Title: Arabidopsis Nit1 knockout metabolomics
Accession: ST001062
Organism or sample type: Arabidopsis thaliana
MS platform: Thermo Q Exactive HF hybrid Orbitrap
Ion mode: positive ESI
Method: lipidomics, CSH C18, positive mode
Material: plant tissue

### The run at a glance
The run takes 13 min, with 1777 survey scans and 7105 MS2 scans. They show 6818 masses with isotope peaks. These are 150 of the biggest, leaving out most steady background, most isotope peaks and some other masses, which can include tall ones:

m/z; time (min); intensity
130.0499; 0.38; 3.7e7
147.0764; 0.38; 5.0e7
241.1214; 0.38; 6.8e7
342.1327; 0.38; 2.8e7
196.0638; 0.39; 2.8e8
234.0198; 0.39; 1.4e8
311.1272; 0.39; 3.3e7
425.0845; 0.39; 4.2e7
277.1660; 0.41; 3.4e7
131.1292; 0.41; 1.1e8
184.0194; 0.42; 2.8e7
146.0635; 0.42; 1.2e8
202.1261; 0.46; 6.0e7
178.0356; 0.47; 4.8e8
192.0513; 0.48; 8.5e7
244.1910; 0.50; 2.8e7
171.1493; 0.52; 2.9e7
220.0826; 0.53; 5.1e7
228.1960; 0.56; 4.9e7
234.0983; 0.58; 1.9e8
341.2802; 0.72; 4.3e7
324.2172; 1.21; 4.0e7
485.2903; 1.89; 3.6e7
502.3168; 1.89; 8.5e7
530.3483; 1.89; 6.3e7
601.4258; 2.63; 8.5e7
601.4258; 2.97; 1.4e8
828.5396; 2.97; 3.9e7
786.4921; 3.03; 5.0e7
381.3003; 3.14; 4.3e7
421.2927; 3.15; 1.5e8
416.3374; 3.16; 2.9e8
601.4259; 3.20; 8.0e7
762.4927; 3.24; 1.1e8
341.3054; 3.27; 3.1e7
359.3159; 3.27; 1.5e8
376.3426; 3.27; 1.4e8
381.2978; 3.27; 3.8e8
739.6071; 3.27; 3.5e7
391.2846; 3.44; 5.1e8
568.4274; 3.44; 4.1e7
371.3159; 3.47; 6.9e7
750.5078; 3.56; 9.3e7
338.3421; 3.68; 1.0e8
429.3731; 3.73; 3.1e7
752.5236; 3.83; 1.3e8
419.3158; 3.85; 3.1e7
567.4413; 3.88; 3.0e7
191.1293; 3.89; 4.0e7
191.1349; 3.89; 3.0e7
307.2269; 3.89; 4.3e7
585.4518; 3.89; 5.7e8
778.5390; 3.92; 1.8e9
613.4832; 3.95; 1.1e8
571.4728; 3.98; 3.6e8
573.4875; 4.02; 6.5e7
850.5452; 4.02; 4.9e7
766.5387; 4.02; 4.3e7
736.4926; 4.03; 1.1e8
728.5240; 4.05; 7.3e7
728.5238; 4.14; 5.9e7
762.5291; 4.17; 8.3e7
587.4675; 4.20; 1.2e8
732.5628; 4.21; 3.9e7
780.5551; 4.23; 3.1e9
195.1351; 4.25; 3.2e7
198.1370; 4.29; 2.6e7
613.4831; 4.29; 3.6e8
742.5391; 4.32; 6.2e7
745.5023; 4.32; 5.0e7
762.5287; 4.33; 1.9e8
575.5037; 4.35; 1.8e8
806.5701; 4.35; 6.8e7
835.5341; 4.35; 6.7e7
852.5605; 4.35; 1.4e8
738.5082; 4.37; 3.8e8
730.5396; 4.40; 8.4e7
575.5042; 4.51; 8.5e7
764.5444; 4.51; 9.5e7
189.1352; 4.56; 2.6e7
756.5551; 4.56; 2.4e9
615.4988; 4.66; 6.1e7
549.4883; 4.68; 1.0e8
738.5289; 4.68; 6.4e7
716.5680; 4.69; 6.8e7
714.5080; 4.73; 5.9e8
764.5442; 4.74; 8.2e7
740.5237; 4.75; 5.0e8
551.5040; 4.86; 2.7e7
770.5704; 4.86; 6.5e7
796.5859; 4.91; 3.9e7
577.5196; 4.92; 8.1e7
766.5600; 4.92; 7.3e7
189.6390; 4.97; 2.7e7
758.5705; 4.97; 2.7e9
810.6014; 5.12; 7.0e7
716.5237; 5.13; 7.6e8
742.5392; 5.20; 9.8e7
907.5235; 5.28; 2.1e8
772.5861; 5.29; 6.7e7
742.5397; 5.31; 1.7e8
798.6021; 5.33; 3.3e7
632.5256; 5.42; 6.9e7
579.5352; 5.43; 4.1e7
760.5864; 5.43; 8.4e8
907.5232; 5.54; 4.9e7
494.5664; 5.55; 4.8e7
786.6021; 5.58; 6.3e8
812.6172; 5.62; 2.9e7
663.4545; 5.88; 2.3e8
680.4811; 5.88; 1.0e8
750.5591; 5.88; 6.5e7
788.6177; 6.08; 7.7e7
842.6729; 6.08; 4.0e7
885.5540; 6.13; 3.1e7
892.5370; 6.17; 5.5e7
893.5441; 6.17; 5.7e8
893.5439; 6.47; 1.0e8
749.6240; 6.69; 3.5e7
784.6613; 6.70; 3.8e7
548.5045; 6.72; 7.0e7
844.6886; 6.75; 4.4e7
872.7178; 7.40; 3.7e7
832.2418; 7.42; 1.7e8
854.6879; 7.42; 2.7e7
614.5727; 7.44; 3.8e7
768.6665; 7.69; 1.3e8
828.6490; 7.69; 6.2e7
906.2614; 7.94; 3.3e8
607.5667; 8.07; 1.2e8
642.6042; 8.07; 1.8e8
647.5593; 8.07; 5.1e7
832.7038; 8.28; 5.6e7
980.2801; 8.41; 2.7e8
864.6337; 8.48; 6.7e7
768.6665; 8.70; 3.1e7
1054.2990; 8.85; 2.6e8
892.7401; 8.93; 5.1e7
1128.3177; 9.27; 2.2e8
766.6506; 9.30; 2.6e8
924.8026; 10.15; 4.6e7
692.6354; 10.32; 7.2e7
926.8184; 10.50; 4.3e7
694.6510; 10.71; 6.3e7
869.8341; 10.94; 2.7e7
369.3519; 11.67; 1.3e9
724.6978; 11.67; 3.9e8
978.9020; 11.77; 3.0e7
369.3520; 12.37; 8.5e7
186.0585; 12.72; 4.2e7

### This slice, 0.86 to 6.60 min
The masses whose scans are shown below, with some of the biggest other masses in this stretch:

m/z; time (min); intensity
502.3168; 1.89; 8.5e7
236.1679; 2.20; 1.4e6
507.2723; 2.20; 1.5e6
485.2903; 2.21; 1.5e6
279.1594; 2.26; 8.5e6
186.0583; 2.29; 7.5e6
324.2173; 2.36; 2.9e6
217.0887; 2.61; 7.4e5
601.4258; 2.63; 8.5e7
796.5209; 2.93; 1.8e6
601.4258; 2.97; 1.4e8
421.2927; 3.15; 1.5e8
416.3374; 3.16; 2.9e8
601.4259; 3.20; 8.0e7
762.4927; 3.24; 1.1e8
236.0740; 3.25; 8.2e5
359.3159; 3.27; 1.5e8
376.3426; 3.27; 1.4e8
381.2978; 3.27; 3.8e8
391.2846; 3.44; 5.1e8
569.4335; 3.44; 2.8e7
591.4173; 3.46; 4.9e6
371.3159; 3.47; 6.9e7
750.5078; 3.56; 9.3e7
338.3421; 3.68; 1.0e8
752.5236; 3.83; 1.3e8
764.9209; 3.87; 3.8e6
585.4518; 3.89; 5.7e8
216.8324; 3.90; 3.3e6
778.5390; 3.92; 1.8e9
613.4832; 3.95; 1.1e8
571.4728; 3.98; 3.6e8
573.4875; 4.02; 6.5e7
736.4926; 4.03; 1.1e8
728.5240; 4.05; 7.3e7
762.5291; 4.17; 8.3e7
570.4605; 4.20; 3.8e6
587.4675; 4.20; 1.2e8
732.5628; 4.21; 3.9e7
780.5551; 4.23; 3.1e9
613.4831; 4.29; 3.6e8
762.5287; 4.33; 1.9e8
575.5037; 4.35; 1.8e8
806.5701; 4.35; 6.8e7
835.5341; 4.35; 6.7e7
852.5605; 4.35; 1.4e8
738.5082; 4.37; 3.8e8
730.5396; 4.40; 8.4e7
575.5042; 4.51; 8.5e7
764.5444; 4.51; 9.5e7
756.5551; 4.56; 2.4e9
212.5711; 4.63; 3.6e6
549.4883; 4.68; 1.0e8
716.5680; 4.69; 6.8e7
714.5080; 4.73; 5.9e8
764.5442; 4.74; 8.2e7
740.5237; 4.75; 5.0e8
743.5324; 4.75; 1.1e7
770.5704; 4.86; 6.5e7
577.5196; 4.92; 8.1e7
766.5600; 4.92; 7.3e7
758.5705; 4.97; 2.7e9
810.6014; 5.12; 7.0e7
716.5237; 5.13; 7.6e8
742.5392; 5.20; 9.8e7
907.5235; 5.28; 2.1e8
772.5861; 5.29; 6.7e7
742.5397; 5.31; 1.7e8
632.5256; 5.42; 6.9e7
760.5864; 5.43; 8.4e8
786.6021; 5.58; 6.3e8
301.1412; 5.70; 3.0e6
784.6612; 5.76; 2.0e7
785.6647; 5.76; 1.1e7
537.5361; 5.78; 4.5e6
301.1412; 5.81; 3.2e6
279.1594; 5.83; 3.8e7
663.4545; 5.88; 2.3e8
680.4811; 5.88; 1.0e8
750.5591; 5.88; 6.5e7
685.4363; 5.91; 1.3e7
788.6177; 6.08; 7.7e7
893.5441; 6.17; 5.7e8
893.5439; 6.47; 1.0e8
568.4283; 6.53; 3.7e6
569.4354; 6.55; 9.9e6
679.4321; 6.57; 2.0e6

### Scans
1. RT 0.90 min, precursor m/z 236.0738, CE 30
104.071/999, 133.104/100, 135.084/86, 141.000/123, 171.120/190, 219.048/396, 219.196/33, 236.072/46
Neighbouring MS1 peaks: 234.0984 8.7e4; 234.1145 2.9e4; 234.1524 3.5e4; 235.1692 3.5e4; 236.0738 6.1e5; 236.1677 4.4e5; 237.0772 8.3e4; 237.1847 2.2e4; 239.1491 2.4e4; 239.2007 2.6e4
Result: Best ion formula, uncertain: C12H14NO2S+. This ion alone may not settle the call. Confidence 0.81.
Fragment ions: 236.072: C12H14NO2S+ (precursor); 219.048: C12H11O2S+ (NH3 lost); 141.000: C6H5O2S+ (C6H9N lost)

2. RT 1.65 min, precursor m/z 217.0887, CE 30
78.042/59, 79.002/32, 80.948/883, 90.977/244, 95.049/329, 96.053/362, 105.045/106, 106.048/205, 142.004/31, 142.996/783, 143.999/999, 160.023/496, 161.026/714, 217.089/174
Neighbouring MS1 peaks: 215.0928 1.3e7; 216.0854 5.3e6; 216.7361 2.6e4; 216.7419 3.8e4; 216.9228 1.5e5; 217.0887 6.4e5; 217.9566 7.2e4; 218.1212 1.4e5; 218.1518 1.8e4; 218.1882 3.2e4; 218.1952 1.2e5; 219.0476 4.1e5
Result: Neutral losses: C4H8 to 161.026. By mass alone: 95.049 C6H7O+. No confident formula. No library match.

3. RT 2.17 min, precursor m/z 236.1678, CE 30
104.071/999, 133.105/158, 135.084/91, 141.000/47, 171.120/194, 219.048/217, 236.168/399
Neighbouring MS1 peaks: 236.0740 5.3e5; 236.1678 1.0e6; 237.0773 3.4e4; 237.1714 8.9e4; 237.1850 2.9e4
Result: Ranked ion formulas (unconfirmed): C11H26NO2S+ 0.70. If right, neutral C11H25NO2S, [M+H]+. Assuming C11H26NO2S+: assigned product ions: 171.120 C10H19S+, 135.084 C6H15OS+, 133.105 C7H17S+, 104.071 C4H10NO2+. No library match.

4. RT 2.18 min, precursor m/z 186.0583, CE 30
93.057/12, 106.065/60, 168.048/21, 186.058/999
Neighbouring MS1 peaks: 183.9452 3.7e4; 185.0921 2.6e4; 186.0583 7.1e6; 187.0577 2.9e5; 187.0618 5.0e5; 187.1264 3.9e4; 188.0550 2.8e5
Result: Best ion formula, uncertain: C8H12NO2S+. This spectrum alone may not be enough to confirm it. Confidence 0.72.
Fragment ions: 186.058: C8H12NO2S+ (precursor); 168.048: C8H10NOS+ (H2O lost); 106.065: C7H8N+ (CH4O2S lost); 93.057: C6H7N+•

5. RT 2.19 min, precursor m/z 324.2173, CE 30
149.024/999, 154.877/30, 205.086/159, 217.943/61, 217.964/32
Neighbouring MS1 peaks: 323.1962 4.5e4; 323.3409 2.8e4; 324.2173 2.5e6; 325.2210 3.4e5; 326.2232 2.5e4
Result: C18H30NO4+; most likely C18H26O4 as [M+NH4]+. No structure assigned. Confidence 0.97. Class: Benzene and substituted derivatives.
Candidates for C18H26O4 [M+NH4]+, with the chance of each: 1-O-butyl 2-O-hexyl benzene-1,2-dicarboxylate, CCCCCCOC(=O)c1ccccc1C(=O)OCCCC, p=0.11; other, p=0.89
Fragment ions: 149.024: C8H5O3+

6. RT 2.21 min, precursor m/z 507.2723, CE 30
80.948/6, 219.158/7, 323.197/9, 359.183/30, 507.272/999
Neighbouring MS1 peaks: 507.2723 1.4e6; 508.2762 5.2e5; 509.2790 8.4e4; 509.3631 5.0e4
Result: The ion is C29H40NaO6+. A better scan would help confirm this. Confidence 0.93.
Candidates for C29H40O6 [M+Na]+, with the chance of each: CCCc1ccc(C2OC(C(O)CO)C3OC(c4ccc(CCC)cc4)OC(CCC)C3O2)cc1, p=0.23; other, p=0.77
Fragment ions: 507.272: C29H40NaO6+ (precursor); 359.183: C19H28NaO5+; 219.158: C11H23O4+

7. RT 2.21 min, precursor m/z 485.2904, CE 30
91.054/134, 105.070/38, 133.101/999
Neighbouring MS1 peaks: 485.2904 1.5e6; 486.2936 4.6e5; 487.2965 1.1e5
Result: Level 3: C29H40O6 | [M+H]+ | CCCc1ccc(C2OC(C(O)CO)C3OC(c4ccc(CCC)cc4)OC(CCC)C3O2)cc1 or isomer.
Fragment ions: 133.101: C10H13+; 105.070: C8H9+; 91.054: C7H7+

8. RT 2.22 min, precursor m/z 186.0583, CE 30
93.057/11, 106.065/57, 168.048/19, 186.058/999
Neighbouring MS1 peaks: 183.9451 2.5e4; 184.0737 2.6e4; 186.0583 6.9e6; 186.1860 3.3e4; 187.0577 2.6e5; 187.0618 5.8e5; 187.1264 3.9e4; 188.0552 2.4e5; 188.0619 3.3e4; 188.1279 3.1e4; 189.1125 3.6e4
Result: Best ion formula, uncertain: C8H12NO2S+. This spectrum alone may not be enough to confirm it. Confidence 0.82.
Fragment ions: 186.058: C8H12NO2S+ (precursor); 168.048: C8H10NOS+ (H2O lost); 106.065: C7H8N+ (CH4O2S lost); 93.057: C6H7N+•

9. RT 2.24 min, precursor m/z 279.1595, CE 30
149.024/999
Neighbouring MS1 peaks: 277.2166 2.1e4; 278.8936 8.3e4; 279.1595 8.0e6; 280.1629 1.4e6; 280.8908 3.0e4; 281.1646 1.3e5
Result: [M+H]+ of C16H22O4; a weak lead is Dibutyl phthalate, CCCCOC(=O)c1ccccc1C(=O)OCCCC or something close to it. Confidence 0.57. Class: Benzene and substituted derivatives.
Candidates for C16H22O4 [M+H]+, with the chance of each: Dibutyl phthalate, CCCCOC(=O)c1ccccc1C(=O)OCCCC, p=0.44; Diisobutyl phthalate, CC(C)COC(=O)c1ccccc1C(=O)OCC(C)C, p=0.05; Octyl hydrogen phthalate, CCCCCCCCOC(=O)c1ccccc1C(=O)O, p=0.04; Butyl isobutyl phthalate, CCCCOC(=O)c1ccccc1C(=O)OCC(C)C, p=0.04; other, p=0.43
Fragment ions: 149.024: C8H5O3+

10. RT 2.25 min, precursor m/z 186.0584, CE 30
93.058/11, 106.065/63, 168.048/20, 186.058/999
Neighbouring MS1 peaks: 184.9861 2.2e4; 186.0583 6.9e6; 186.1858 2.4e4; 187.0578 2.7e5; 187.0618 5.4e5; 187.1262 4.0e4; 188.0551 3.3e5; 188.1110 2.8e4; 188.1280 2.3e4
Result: Best ion formula, uncertain: C8H12NO2S+. This spectrum alone may not be enough to confirm it. Confidence 0.82.
Fragment ions: 186.058: C8H12NO2S+ (precursor); 168.048: C8H10NOS+ (H2O lost); 106.065: C7H8N+ (CH4O2S lost); 93.058: C6H7N+•

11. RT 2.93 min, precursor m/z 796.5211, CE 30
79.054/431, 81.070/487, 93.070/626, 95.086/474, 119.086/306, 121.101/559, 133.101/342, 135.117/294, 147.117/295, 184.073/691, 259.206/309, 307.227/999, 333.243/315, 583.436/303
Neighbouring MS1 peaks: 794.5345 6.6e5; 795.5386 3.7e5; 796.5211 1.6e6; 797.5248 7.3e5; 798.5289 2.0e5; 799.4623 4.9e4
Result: By mass alone: 147.117 C11H15+, 135.117 C10H15+, 133.101 C10H13+, 121.101 C9H13+, 119.086 C9H11+, 95.086 C7H11+, 93.070 C7H9+, 81.070 C6H9+, 79.054 C6H7+. No confident formula. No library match.

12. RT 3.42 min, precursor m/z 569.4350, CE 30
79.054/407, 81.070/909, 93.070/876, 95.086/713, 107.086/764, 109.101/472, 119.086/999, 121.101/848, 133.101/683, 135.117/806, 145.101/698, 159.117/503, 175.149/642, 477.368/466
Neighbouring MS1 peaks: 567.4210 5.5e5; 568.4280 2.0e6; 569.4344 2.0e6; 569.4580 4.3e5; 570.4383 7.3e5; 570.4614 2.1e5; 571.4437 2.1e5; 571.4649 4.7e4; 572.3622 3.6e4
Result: C40H56O2, [M+H]+: Zeaxanthin or an isomer (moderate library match). CC(C=CC=C(C)C=CC1=C(C)CC(O)CC1(C)C)=CC=CC=C(C)C=CC=C(C)C=CC1=C(C)CC(O)CC1(C)C.
Fragment ions: 175.149: C13H19+; 159.117: C12H15+; 145.101: C11H13+; 135.117: C10H15+; 133.101: C10H13+; 121.101: C9H13+; 119.086: C9H11+; 109.101: C8H13+; 107.086: C8H11+; 95.086: C7H11+; 93.070: C7H9+

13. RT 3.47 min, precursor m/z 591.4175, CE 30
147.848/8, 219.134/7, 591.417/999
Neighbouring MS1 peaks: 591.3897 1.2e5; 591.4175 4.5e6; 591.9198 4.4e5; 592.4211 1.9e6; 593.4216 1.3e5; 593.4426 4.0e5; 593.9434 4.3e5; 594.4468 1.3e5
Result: Comes out with scan 12, and together they fit one molecule, C40H56O2, as [M+H]+ there and [M+Na]+ here. That would make the ion C40H56NaO2+.

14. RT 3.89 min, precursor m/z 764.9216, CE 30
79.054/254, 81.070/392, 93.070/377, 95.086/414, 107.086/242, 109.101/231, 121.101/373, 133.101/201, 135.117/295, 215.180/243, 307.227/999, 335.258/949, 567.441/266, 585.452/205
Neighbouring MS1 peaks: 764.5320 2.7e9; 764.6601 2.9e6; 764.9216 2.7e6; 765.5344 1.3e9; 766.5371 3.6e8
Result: By mass alone: 135.117 C10H15+, 133.101 C10H13+, 121.101 C9H13+, 109.101 C8H13+, 107.086 C8H11+, 95.086 C7H11+, 93.070 C7H9+, 81.070 C6H9+, 79.054 C6H7+. No confident formula. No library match. The spectrum may be mixed.

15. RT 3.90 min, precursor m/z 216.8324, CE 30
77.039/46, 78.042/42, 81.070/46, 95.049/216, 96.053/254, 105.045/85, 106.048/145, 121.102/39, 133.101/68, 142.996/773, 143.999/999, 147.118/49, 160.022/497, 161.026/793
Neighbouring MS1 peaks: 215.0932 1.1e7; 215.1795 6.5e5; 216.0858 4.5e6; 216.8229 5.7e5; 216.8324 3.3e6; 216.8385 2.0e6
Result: No confident formula. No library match.

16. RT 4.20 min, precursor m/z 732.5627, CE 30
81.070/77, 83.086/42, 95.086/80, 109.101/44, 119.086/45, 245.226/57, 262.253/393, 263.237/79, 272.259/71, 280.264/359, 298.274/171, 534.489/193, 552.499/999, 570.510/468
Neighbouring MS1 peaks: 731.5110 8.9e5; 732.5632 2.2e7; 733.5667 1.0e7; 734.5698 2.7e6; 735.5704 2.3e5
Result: C40H78NO10+; most likely C40H77NO10 as [M+H]+. No structure assigned. Confidence 0.98. Class: Sphingolipids.
Fragment ions: 570.510: C34H68NO5+; 552.499: C34H66NO4+; 534.489: C34H64NO3+; 298.274: C18H36NO2+; 280.264: C18H34NO+; 272.259: C16H34NO2+; 263.237: C18H31O+; 262.253: C18H32N+; 245.226: C18H29+; 119.086: C9H11+; 109.101: C8H13+; 95.086: C7H11+; 83.086: C6H11+; 81.070: C6H9+

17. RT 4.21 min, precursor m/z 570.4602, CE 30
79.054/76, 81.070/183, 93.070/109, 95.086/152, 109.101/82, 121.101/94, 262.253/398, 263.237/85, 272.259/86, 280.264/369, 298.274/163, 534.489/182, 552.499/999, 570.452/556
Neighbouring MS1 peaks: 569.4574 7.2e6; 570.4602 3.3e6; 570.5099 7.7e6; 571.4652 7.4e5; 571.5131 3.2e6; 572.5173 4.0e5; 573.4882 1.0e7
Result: The ion is C37H61O4+. What was isolated is the M+1 isotope of that ion. The spectrum may be mixed.

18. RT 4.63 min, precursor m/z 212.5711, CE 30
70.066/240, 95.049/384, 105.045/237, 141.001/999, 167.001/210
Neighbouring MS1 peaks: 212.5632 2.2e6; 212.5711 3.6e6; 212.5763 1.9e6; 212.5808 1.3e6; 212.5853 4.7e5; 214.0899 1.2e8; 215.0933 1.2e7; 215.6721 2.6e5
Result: No confident formula. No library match. The spectrum may be mixed.

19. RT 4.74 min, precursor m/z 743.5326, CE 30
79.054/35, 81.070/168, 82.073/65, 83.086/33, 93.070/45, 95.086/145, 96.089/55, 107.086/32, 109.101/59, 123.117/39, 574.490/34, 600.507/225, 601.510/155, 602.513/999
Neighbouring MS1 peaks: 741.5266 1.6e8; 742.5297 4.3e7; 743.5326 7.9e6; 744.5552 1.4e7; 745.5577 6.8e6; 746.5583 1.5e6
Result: Neutral losses: C2H8NO4P to 602.513. By mass alone: 109.101 C8H13+, 95.086 C7H11+, 81.070 C6H9+. Ranked ion formulas (unconfirmed): C42H71N4O7+ 0.08. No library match.

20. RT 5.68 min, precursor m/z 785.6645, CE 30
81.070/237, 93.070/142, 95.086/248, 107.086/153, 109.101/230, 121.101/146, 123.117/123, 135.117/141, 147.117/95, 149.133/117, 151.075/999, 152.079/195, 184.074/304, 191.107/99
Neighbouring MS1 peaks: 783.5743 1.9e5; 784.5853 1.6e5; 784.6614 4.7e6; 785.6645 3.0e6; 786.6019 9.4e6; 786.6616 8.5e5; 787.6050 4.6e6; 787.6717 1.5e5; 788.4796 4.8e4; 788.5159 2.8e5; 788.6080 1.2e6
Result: By mass alone: 151.075 C9H11O2+, 149.133 C11H17+, 147.117 C11H15+, 135.117 C10H15+, 123.117 C9H15+, 121.101 C9H13+, 109.101 C8H13+, 107.086 C8H11+, 95.086 C7H11+, 93.070 C7H9+, 81.070 C6H9+. No confident formula. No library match.

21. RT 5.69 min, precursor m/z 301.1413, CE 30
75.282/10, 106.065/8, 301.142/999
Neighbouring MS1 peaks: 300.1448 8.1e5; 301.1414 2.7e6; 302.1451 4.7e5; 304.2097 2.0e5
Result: The ion is C16H22NaO4+. This ion alone may not settle the call.

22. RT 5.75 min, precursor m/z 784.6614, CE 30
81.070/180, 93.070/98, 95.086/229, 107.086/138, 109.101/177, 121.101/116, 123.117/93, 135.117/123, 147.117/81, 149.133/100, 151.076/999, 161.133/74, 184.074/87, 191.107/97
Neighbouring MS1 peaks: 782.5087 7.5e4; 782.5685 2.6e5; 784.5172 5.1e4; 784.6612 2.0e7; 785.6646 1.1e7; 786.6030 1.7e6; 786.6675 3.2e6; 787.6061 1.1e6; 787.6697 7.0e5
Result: Best ion formula, uncertain: C53H86NO3+. Confidence 0.58.
Fragment ions: 191.107: C12H15O2+; 161.133: C12H17+; 151.076: C9H11O2+; 149.133: C11H17+; 147.117: C11H15+; 135.117: C10H15+; 123.117: C9H15+; 121.101: C9H13+; 109.101: C8H13+; 107.086: C8H11+; 95.086: C7H11+; 93.070: C7H9+; 81.070: C6H9+

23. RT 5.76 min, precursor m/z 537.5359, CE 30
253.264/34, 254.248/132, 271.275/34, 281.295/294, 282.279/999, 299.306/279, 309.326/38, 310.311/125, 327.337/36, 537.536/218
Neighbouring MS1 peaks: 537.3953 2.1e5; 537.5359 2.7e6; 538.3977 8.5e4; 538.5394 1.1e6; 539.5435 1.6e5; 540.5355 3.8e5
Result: [M+H]+ of C34H68N2O2; a weak lead is N-[2-(hexadecanoylamino)ethyl]hexadecanamide, CCCCCCCCCCCCCCCC(=O)NCCNC(=O)CCCCCCCCCCCCCCC or something close to it. Confidence 0.57. Class: Fatty Acyls.
Fragment ions: 537.536: C34H69N2O2+ (precursor); 310.311: C20H40NO+; 299.306: C18H39N2O+; 282.279: C18H36NO+; 281.295: C18H37N2+; 254.248: C16H32NO+

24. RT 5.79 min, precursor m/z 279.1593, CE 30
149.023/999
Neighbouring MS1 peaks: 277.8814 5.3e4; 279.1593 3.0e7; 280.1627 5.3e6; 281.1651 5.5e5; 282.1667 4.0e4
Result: [M+H]+ of C16H22O4; a weak lead is Dibutyl phthalate, CCCCOC(=O)c1ccccc1C(=O)OCCCC or something close to it. Confidence 0.57. Class: Benzene and substituted derivatives.
Candidates for C16H22O4 [M+H]+, with the chance of each: Dibutyl phthalate, CCCCOC(=O)c1ccccc1C(=O)OCCCC, p=0.44; Diisobutyl phthalate, CC(C)COC(=O)c1ccccc1C(=O)OCC(C)C, p=0.06; Octyl hydrogen phthalate, CCCCCCCCOC(=O)c1ccccc1C(=O)O, p=0.06; MEHP, CCCCC(CC)COC(=O)c1ccccc1C(=O)O, p=0.03; other, p=0.41
Fragment ions: 149.023: C8H5O3+

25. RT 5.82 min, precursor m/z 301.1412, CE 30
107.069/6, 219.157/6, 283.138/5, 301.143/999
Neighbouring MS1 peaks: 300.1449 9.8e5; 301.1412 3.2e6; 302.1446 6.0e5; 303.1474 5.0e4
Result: The ion is C16H22NaO4+. This ion alone may not settle the call.

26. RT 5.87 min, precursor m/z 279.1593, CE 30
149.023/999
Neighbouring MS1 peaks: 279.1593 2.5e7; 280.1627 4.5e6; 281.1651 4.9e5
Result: [M+H]+ of C16H22O4; a weak lead is Dibutyl phthalate, CCCCOC(=O)c1ccccc1C(=O)OCCCC or something close to it. Confidence 0.57.
Candidates for C16H22O4 [M+H]+, with the chance of each: Dibutyl phthalate, CCCCOC(=O)c1ccccc1C(=O)OCCCC, p=0.44; Diisobutyl phthalate, CC(C)COC(=O)c1ccccc1C(=O)OCC(C)C, p=0.06; Octyl hydrogen phthalate, CCCCCCCCOC(=O)c1ccccc1C(=O)O, p=0.06; other, p=0.44
Fragment ions: 149.023: C8H5O3+

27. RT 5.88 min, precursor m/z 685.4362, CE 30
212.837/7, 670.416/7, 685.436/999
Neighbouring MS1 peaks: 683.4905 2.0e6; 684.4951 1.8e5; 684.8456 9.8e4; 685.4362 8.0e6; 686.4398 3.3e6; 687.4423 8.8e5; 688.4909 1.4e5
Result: The ion is C42H63NaO4P+. This ion alone may not settle the call.

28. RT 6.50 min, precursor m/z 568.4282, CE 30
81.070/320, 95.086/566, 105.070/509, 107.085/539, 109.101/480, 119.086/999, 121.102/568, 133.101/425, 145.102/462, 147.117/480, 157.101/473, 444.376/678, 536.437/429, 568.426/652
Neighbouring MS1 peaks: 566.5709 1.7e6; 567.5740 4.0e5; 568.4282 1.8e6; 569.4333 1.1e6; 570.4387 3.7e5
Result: By mass alone: 157.101 C12H13+, 147.117 C11H15+, 145.102 C11H13+, 133.101 C10H13+, 121.102 C9H13+, 119.086 C9H11+, 109.101 C8H13+, 107.085 C8H11+, 105.070 C8H9+, 95.086 C7H11+, 81.070 C6H9+. Ranked ion formulas (unconfirmed): C36H59NO2P+ 0.19. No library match.

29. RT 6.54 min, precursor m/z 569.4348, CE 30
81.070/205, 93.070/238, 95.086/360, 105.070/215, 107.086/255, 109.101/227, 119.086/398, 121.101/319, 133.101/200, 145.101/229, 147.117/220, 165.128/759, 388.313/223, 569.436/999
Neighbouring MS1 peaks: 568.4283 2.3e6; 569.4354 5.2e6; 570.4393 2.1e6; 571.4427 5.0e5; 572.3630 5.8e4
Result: [M+H]+ of C40H56O2; a weak lead is Zeaxanthin, CC(C=CC=C(C)C=CC1=C(C)CC(O)CC1(C)C)=CC=CC=C(C)C=CC=C(C)C=CC1=C(C)CC(O)CC1(C)C or something close to it. Confidence 0.64. Class: Prenol lipids.
Candidates for C40H56O2 [M+H]+, with the chance of each: Zeaxanthin, CC(C=CC=C(C)C=CC1=C(C)CC(O)CC1(C)C)=CC=CC=C(C)C=CC=C(C)C=CC1=C(C)CC(O)CC1(C)C, p=0.30; other, p=0.70
Fragment ions: 569.436: C40H57O2+ (precursor); 388.313: C29H40+•; 165.128: C11H17O+; 147.117: C11H15+; 145.101: C11H13+; 133.101: C10H13+; 121.101: C9H13+; 119.086: C9H11+; 109.101: C8H13+; 107.086: C8H11+; 105.070: C8H9+; 95.086: C7H11+; 93.070: C7H9+; 81.070: C6H9+

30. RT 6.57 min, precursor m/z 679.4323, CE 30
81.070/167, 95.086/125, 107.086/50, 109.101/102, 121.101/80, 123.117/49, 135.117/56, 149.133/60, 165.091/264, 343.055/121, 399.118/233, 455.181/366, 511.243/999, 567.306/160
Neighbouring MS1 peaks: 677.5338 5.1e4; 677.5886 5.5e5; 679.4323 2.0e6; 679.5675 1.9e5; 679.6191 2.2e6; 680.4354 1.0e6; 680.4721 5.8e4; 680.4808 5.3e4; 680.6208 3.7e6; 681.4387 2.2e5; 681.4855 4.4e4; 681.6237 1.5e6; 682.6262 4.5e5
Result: Ranked ion formulas (unconfirmed): C40H59N2O7+ 0.52. Assuming C40H59N2O7+: peaks explained: 567.306 C32H43N2O7+, 511.243 C28H35N2O7+, 455.181 C24H27N2O7+, 399.118 C20H19N2O7+, 165.091 C10H13O2+, 149.133 C11H17+, 135.117 C10H15+, 123.117 C9H15+, 121.101 C9H13+, 109.101 C8H13+, 107.086 C8H11+, 95.086 C7H11+, 81.070 C6H9+. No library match. The spectrum may be mixed.

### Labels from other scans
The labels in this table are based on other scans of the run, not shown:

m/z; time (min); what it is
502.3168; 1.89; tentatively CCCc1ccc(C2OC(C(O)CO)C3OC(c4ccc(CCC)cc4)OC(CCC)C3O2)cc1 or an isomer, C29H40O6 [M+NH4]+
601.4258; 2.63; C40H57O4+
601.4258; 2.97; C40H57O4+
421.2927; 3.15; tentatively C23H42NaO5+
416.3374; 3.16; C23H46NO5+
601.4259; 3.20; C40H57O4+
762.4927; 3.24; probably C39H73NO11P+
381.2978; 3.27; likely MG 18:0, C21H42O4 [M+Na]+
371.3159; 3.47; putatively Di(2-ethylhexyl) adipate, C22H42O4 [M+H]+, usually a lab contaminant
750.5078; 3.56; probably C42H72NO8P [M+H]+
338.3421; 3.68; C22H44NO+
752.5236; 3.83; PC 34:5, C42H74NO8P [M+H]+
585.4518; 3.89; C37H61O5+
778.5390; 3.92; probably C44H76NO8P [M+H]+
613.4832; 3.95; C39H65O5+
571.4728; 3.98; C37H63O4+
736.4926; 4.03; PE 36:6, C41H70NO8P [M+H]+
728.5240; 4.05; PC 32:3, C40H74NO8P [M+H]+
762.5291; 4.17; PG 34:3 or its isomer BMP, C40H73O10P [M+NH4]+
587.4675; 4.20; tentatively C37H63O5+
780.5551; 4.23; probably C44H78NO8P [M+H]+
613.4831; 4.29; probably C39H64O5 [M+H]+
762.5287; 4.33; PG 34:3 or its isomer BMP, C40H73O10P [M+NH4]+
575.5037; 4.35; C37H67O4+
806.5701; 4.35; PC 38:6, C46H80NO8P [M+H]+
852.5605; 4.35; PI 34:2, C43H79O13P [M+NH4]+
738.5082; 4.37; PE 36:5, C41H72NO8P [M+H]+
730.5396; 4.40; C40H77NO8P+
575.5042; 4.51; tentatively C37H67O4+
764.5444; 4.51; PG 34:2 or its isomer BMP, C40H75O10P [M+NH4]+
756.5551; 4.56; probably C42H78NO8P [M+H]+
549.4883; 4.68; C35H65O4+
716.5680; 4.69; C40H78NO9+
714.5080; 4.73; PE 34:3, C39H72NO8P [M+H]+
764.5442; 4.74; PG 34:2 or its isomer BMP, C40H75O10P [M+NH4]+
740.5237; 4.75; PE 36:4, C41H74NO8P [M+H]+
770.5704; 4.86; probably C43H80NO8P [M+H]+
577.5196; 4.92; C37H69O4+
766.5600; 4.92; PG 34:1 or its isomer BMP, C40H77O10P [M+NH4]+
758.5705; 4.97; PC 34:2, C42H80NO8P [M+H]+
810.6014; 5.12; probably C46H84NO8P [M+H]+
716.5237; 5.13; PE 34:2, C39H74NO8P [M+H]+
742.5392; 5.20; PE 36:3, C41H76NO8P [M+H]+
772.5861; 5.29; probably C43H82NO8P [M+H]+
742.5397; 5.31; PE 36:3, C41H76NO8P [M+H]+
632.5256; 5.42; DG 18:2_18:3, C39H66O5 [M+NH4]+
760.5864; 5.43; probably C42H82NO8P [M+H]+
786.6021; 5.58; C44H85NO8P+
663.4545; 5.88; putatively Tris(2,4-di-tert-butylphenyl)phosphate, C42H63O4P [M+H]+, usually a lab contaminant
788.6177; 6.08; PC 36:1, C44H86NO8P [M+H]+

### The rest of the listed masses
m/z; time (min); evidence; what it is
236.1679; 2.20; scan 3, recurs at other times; unlabelled (perhaps background, or a peak's tail)
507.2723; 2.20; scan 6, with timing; probably [M+Na]+ of the molecule that gives 485.2903 (C29H40O6)
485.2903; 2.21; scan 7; tentatively CCCc1ccc(C2OC(C(O)CO)C3OC(c4ccc(CCC)cc4)OC(CCC)C3O2)cc1 or an isomer, C29H40O6 [M+H]+
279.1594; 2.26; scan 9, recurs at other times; tentatively Dibutyl phthalate or an isomer, C16H22O4 [M+H]+, usually a lab contaminant (perhaps background, or a peak's tail)
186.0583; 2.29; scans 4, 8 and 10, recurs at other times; tentatively C8H12NO2S+ (perhaps background, or a peak's tail)
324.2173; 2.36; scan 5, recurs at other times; probably C18H26O4 [M+NH4]+ (perhaps background, or a peak's tail)
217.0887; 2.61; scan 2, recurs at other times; unlabelled (perhaps background, or a peak's tail)
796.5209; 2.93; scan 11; unlabelled
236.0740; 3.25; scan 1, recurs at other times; tentatively C12H14NO2S+ (perhaps background, or a peak's tail)
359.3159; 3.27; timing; probably [M+H]+ of the molecule that gives 381.2978 (likely MG 18:0)
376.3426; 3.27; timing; probably [M+NH4]+ of the molecule that gives 381.2978 (likely MG 18:0)
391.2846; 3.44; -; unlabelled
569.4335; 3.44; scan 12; tentatively Zeaxanthin or an isomer, C40H56O2 [M+H]+
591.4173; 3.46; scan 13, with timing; probably [M+Na]+ of the molecule that gives 569.4335 (tentatively Zeaxanthin or an isomer)
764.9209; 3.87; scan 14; unlabelled
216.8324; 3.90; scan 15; unlabelled
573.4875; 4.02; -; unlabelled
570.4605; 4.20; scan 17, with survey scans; probably an isotope peak of 569.4572
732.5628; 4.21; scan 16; probably C40H77NO10 [M+H]+
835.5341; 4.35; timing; probably [M+H]+ of the molecule that gives 852.5605 (PI 34:2)
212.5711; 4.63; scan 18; unlabelled
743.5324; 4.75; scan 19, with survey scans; probably an isotope peak of 740.5237
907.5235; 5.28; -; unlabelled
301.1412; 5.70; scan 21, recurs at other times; probably C16H22NaO4+ (perhaps background, or a peak's tail)
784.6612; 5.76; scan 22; tentatively C53H86NO3+
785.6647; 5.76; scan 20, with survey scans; probably an isotope peak of 784.6612
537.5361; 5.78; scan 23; tentatively N-[2-(hexadecanoylamino)ethyl]hexadecanamide or an isomer, C34H68N2O2 [M+H]+, usually a lab contaminant
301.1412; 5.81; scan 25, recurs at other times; probably C16H22NaO4+ (perhaps background, or a peak's tail)
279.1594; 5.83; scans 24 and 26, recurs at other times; tentatively Dibutyl phthalate or an isomer, C16H22O4 [M+H]+, usually a lab contaminant (perhaps background, or a peak's tail)
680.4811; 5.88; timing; probably [M+NH4]+ of the molecule that gives 663.4545 (putatively Tris(2,4-di-tert-butylphenyl)phosphate), usually a lab contaminant
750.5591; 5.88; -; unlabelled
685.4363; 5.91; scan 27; probably C42H63NaO4P+
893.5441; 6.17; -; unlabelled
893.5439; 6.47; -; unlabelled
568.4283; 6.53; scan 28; unlabelled
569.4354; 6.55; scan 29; tentatively Zeaxanthin or an isomer, C40H56O2 [M+H]+
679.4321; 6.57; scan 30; unlabelled

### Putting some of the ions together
- At 2.21 min, 2 masses probably come from one molecule, tentatively CCCc1ccc(C2OC(C(O)CO)C3OC(c4ccc(CCC)cc4)OC(CCC)C3O2)cc1 or an isomer (C29H40O6): 485.2903 [M+H]+ and 507.2723 [M+Na]+.
- At 3.27 min, 3 masses probably come from one molecule, likely MG 18:0 (C21H42O4): 381.2978 [M+Na]+, 359.3159 [M+H]+ and 376.3426 [M+NH4]+.
- At 3.44 min, 2 masses probably come from one molecule, tentatively Zeaxanthin or an isomer (C40H56O2): 569.4335 [M+H]+ and 591.4173 [M+Na]+.
- At 4.35 min, 2 masses probably come from one molecule, PI 34:2 (C43H79O13P): 852.5605 [M+NH4]+ and 835.5341 [M+H]+.
- At 5.88 min, 2 masses probably come from one molecule, putatively Tris(2,4-di-tert-butylphenyl)phosphate (C42H63O4P), usually a lab contaminant: 663.4545 [M+H]+ and 680.4811 [M+NH4]+.